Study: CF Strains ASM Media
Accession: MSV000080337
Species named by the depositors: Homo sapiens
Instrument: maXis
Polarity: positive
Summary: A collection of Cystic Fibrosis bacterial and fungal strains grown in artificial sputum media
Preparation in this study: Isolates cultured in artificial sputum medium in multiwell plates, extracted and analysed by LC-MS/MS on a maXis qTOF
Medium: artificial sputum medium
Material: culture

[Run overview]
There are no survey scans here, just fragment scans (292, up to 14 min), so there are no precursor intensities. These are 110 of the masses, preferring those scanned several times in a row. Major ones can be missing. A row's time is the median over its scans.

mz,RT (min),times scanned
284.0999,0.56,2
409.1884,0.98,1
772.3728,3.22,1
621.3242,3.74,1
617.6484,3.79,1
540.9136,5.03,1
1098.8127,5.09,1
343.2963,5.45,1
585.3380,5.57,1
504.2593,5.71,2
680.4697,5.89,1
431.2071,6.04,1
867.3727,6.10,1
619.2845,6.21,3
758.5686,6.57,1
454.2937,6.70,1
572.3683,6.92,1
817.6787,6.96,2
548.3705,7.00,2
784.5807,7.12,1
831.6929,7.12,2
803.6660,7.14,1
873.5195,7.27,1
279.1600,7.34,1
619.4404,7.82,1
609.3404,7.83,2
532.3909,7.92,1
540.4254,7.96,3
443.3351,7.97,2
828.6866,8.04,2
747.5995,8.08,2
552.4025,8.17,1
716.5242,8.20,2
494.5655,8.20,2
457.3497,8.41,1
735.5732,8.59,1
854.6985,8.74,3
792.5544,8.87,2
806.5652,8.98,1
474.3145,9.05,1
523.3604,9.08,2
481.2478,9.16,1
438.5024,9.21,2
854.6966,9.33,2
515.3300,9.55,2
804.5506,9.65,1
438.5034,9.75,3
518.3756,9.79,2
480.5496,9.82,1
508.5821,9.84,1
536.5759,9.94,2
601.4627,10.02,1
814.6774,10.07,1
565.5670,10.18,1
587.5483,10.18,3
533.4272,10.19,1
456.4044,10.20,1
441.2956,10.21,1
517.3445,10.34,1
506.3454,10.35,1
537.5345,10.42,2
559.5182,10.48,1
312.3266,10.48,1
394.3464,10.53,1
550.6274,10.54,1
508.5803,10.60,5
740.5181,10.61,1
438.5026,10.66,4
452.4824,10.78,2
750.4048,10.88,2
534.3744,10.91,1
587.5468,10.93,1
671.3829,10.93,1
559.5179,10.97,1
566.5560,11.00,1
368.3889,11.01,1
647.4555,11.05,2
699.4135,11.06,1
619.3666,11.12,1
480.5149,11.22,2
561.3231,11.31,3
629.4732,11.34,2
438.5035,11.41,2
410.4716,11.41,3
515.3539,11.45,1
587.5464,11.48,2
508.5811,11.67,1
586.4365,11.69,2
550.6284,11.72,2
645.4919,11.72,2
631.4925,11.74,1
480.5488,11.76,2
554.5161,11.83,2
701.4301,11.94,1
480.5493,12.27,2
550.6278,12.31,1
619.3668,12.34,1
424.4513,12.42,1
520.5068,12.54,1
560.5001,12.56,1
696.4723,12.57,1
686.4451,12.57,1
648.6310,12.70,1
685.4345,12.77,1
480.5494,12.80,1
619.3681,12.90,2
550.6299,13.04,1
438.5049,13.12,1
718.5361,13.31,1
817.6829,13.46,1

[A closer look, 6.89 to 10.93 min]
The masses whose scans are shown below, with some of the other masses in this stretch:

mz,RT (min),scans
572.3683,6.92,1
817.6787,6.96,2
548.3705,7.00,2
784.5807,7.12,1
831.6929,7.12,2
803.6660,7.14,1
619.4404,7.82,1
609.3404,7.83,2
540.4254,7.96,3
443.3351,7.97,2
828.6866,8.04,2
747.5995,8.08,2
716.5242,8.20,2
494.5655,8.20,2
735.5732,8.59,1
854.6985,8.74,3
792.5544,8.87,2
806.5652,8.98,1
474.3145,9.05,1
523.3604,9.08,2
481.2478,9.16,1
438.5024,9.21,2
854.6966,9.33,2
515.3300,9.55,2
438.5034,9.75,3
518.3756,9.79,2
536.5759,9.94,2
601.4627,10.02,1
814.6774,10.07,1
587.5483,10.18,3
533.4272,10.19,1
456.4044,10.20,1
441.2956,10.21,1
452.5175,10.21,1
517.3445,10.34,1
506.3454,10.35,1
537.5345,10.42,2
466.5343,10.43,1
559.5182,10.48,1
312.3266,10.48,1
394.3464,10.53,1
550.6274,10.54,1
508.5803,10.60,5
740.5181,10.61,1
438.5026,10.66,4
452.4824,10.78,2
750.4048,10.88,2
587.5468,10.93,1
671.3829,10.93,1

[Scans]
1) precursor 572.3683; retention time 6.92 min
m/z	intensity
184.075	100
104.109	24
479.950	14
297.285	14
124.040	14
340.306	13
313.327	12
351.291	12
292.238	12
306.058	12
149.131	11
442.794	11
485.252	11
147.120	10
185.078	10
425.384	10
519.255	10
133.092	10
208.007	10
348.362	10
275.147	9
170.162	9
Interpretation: Best ion formula, uncertain: C30H55NO7P+. This scan alone may not settle the call.

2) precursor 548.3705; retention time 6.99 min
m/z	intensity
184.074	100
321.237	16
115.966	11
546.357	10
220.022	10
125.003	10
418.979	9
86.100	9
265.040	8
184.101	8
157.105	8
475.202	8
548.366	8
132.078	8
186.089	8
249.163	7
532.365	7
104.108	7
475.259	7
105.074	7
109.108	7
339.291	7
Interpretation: Fragments are those of a lysophosphatidylcholine. Mass fits LPC 20:2, C28H54NO7P, as [M+H]+.
Peak formulas, by exact mass: 104.108 C5H14NO+; 184.074 C5H15NO4P+; 186.089 C5H17NO4P+; 339.291 C21H39O3+; 548.366 C28H55NO7P+ (precursor)

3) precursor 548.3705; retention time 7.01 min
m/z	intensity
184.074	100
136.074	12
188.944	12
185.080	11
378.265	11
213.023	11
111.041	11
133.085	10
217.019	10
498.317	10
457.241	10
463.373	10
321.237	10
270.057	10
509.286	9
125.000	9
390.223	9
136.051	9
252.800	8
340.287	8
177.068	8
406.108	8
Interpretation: Best ion formula, uncertain: C28H55NO7P+. Likely class: Glycerophospholipids.
Peak formulas, by exact mass: 125.000 C2H6O4P+; 177.068 C7H14O3P+; 184.074 C5H15NO4P+; 340.287 C20H38NO3+

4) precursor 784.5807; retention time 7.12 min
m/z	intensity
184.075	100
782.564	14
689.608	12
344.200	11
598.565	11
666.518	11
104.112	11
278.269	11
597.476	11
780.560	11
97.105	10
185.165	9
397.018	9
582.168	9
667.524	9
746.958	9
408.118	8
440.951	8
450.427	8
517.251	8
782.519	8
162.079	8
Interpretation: Tentatively the lipid PC 36:3 (C44H82NO8P, [M+H]+). This scan alone may not settle the call.
Peak formulas, by exact mass: 666.518 C39H73NO5P+; 689.608 C44H81O5+ (loss of H2NO3P)

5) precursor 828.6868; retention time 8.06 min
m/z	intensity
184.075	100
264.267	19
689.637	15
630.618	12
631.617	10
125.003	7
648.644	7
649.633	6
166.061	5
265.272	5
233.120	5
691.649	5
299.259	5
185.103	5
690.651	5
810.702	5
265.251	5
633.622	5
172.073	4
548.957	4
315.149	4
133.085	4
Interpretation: Lipid: PC O-40:2 (C48H94NO7P, [M+H]+).
Peak formulas, by exact mass: 172.073 C4H15NO4P+; 264.267 C18H34N+; 265.251 C18H33O+; 299.259 C18H35O3+; 630.618 C42H80NO2+; 633.622 C42H81O3+; 648.644 C46H82N+; 649.633 C46H81O+; 690.651 C41H89NO4P+

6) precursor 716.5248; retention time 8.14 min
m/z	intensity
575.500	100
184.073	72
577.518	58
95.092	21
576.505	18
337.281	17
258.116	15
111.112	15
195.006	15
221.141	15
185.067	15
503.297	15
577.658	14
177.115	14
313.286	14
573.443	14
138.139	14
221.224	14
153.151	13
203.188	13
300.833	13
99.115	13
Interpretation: Ion formula C39H75NO8P+; adduct and structure open.
Peak formulas, by exact mass: 184.073 C5H15NO4P+; 573.443 C36H62O3P+; 575.500 C37H67O4+; 577.518 C37H69O4+

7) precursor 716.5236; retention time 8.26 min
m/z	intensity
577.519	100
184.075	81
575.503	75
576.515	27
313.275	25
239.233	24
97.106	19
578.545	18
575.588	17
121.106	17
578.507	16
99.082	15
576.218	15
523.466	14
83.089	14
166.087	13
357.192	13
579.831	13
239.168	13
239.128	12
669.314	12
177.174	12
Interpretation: Best ion formula, uncertain: C39H75NO8P+.
Peak formulas, by exact mass: 99.082 C6H11O+; 166.087 C9H12NO2+; 239.128 C13H19O4+; 313.275 C19H37O3+; 575.503 C37H67O4+; 577.519 C37H69O4+

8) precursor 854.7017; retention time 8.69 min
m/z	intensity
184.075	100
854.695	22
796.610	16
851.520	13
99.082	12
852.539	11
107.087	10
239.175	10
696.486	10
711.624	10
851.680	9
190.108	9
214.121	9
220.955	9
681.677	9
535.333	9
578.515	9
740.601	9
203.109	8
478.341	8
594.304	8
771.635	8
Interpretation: Level 3: PC O-42:3 | C50H96NO7P | [M+H]+. Sum composition; the individual chains are not resolved.
Peak formulas, by exact mass: 99.082 C6H11O+; 107.087 C8H11+; 184.075 C12H10NO+; 190.108 C8H16NO4+; 578.515 C36H68NO4+; 681.677 C44H89O4+; 740.601 C43H83NO6P+; 854.695 C50H97NO7P+ (precursor)

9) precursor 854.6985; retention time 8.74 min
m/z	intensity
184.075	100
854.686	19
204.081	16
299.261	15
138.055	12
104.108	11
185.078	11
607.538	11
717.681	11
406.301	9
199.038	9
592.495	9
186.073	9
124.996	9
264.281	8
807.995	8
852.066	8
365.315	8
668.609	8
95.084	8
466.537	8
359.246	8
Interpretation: Lipid: PC O-42:3 (C50H96NO7P, [M+H]+).
Peak formulas, by exact mass: 95.084 C7H11+; 104.108 C5H14NO+; 138.055 C7H8NO2+; 204.081 C15H10N+; 466.537 C32H68N+; 607.538 C35H76O5P+; 668.609 C41H83NO3P+; 717.681 C47H89O4+

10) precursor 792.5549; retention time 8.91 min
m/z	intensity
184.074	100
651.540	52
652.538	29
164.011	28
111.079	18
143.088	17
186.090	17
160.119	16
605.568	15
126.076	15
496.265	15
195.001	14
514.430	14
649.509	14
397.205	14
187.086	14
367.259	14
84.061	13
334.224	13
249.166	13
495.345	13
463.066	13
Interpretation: Best ion formula, uncertain: C45H79NO8P+. Likely class: Glycerophospholipids.
Peak formulas, by exact mass: 164.011 C4H7NO4P+; 367.259 C18H40O5P+; 605.568 C43H73O+; 651.540 C43H71O4+; 652.538 C39H75NO4P+

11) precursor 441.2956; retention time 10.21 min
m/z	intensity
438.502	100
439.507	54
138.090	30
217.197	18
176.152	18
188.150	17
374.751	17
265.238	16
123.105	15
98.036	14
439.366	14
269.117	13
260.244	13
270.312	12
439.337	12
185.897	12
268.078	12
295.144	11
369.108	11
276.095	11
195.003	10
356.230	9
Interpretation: Best ion formula, uncertain: C26H42NaO4+. Another ion of the same compound would help confirm this. Much of the strong signal is not assigned to this ion.

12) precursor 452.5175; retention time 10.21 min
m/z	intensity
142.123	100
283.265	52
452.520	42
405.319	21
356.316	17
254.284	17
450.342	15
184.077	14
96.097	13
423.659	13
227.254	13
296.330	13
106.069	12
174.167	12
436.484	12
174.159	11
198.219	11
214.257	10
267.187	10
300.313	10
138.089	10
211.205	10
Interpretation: Best ion formula, uncertain: C31H66N+. This scan alone may not settle the call. Much of the strong signal is not assigned to this ion.

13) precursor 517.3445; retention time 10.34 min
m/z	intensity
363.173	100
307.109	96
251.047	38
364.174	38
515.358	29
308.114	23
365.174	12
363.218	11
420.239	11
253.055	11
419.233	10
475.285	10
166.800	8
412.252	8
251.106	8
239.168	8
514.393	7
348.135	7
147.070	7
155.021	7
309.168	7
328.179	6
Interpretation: Ion C31H50O4P+, likely [M+H]+ of C31H49O4P; structure open. Likely class: Organic phosphoric acids and derivatives.
Peak formulas, by exact mass: 251.047 C12H12O4P+; 307.109 C16H20O4P+; 363.173 C20H28O4P+; 419.233 C24H36O4P+ (loss of C7H14)
Ranked candidates for C31H49O4P [M+H]+: CC(C)OP(=O)(Oc1ccc(C(C)(C)C)cc1C(C)(C)C)Oc1ccc(C(C)(C)C)cc1C(C)(C)C (in silico) (14%); CCCOP(=O)(Oc1ccc(C(C)(C)C)cc1C(C)(C)C)Oc1ccc(C(C)(C)C)cc1C(C)(C)C (in silico) (6%); none of these (80%)

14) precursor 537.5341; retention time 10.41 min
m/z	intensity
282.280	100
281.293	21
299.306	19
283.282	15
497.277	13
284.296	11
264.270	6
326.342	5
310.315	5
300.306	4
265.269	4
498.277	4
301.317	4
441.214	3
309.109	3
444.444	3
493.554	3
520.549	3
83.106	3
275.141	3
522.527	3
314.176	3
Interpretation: [M+H]+ of C34H68N2O2; a weak lead is N-[2-(hexadecanoylamino)ethyl]hexadecanamide, CCCCCCCCCCCCCCCC(=O)NCCNC(=O)CCCCCCCCCCCCCCC or something close to it. Likely class: Fatty Acyls.
Peak formulas, by exact mass: 264.270 C18H34N+; 281.293 C18H37N2+; 282.280 C18H36NO+; 284.296 C18H38NO+; 299.306 C18H39N2O+; 326.342 C21H44NO+

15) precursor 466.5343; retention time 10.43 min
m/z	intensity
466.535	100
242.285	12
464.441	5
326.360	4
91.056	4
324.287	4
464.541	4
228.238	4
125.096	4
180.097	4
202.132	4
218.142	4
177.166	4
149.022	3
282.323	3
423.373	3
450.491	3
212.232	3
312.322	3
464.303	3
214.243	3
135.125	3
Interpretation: Best ion formula, uncertain: C32H68N+.

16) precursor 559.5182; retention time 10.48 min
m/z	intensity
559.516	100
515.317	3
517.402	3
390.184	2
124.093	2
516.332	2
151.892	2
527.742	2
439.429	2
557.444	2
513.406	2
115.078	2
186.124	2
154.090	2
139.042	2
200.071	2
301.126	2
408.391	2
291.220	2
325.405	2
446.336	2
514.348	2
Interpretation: Elutes with scan 14, and together they fit one molecule, C34H68N2O2, as [M+H]+ there and [M+Na]+ here. That would make the ion C34H68N2NaO2+.

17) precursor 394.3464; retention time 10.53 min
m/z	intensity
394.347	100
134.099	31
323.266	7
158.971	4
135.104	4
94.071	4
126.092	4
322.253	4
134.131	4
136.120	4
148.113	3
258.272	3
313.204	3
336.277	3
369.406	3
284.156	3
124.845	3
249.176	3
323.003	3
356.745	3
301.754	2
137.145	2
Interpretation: Best ion formula, uncertain: C28H44N+.

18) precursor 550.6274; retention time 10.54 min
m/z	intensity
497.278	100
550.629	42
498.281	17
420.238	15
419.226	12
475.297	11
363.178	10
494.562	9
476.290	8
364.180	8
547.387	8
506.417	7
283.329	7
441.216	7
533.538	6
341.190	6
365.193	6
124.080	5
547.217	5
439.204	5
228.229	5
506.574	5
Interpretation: Best ion formula, uncertain: C38H80N+. This scan alone may not settle the call. Much of the strong signal is not assigned to this ion.

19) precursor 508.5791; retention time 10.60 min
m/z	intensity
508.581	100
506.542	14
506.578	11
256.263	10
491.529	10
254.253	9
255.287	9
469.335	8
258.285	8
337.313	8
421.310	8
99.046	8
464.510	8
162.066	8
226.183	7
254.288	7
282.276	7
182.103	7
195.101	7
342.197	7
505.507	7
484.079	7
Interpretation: Best ion formula, uncertain: C35H74N+. This scan alone may not settle the call.

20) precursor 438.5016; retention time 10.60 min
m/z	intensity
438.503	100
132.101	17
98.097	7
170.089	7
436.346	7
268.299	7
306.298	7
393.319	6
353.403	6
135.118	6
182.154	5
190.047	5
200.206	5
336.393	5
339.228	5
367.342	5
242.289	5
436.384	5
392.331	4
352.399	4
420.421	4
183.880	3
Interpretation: Best ion formula, uncertain: C30H64N+. This scan alone may not settle the call.

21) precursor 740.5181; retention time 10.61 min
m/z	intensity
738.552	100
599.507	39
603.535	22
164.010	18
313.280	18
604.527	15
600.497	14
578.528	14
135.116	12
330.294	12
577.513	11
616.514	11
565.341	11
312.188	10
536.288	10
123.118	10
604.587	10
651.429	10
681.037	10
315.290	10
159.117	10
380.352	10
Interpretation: Best ion formula, uncertain: C41H75NO8P+. This scan alone may not settle the call.

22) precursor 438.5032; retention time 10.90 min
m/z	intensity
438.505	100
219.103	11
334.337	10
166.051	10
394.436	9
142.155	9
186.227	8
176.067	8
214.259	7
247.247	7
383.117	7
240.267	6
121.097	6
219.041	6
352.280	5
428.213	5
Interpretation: Best ion formula, uncertain: C30H64N+.

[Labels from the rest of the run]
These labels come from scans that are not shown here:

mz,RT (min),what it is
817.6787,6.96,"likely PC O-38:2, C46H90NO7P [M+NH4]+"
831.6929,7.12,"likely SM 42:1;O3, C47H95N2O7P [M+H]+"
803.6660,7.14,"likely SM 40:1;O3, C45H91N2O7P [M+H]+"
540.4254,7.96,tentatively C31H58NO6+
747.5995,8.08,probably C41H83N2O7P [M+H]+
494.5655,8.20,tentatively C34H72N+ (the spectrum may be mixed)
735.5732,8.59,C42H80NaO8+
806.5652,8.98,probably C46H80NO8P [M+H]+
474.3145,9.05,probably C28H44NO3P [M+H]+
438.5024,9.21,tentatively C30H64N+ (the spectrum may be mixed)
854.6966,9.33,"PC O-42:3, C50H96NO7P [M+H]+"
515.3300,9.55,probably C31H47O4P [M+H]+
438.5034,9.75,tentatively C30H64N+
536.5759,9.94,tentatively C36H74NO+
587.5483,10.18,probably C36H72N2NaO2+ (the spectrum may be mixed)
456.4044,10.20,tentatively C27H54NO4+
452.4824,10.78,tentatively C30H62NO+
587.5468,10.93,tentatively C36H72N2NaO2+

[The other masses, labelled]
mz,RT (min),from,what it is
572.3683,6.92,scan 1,tentatively C30H55NO7P+
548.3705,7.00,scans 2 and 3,"LPC 20:2, C28H54NO7P [M+H]+"
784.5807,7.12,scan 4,"tentatively PC 36:3, C44H82NO8P [M+H]+"
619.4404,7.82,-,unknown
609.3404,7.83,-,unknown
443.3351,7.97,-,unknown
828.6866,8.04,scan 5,"PC O-40:2, C48H94NO7P [M+H]+"
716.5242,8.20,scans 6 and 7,C39H75NO8P+
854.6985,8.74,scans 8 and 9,"PC O-42:3, C50H96NO7P [M+H]+"
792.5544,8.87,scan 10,tentatively C45H79NO8P+
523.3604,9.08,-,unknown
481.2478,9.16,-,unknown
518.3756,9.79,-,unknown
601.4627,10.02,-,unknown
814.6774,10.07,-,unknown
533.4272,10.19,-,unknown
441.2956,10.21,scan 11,tentatively C26H42NaO4+ (the spectrum may be mixed)
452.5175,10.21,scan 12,tentatively C31H66N+ (the spectrum may be mixed)
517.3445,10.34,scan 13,probably C31H49O4P [M+H]+
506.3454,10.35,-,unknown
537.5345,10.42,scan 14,"tentatively N-[2-(hexadecanoylamino)ethyl]hexadecanamide or an isomer, C34H68N2O2 [M+H]+, usually a lab contaminant"
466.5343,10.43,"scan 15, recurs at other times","tentatively C32H68N+ (perhaps background, or a peak's tail)"
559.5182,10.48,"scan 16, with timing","probably [M+Na]+ of the molecule that gives 537.5345 (tentatively N-[2-(hexadecanoylamino)ethyl]hexadecanamide or an isomer), usually a lab contaminant"
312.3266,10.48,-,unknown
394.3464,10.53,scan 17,tentatively C28H44N+
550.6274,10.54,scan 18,tentatively C38H80N+ (the spectrum may be mixed)
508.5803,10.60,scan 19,tentatively C35H74N+
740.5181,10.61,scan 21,tentatively C41H75NO8P+
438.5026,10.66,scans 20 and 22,tentatively C30H64N+
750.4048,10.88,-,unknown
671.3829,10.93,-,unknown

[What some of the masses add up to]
- At 10.42 min, 2 masses probably come from one molecule, tentatively N-[2-(hexadecanoylamino)ethyl]hexadecanamide or an isomer (C34H68N2O2), usually a lab contaminant: 537.5345 [M+H]+ and 559.5182 [M+Na]+.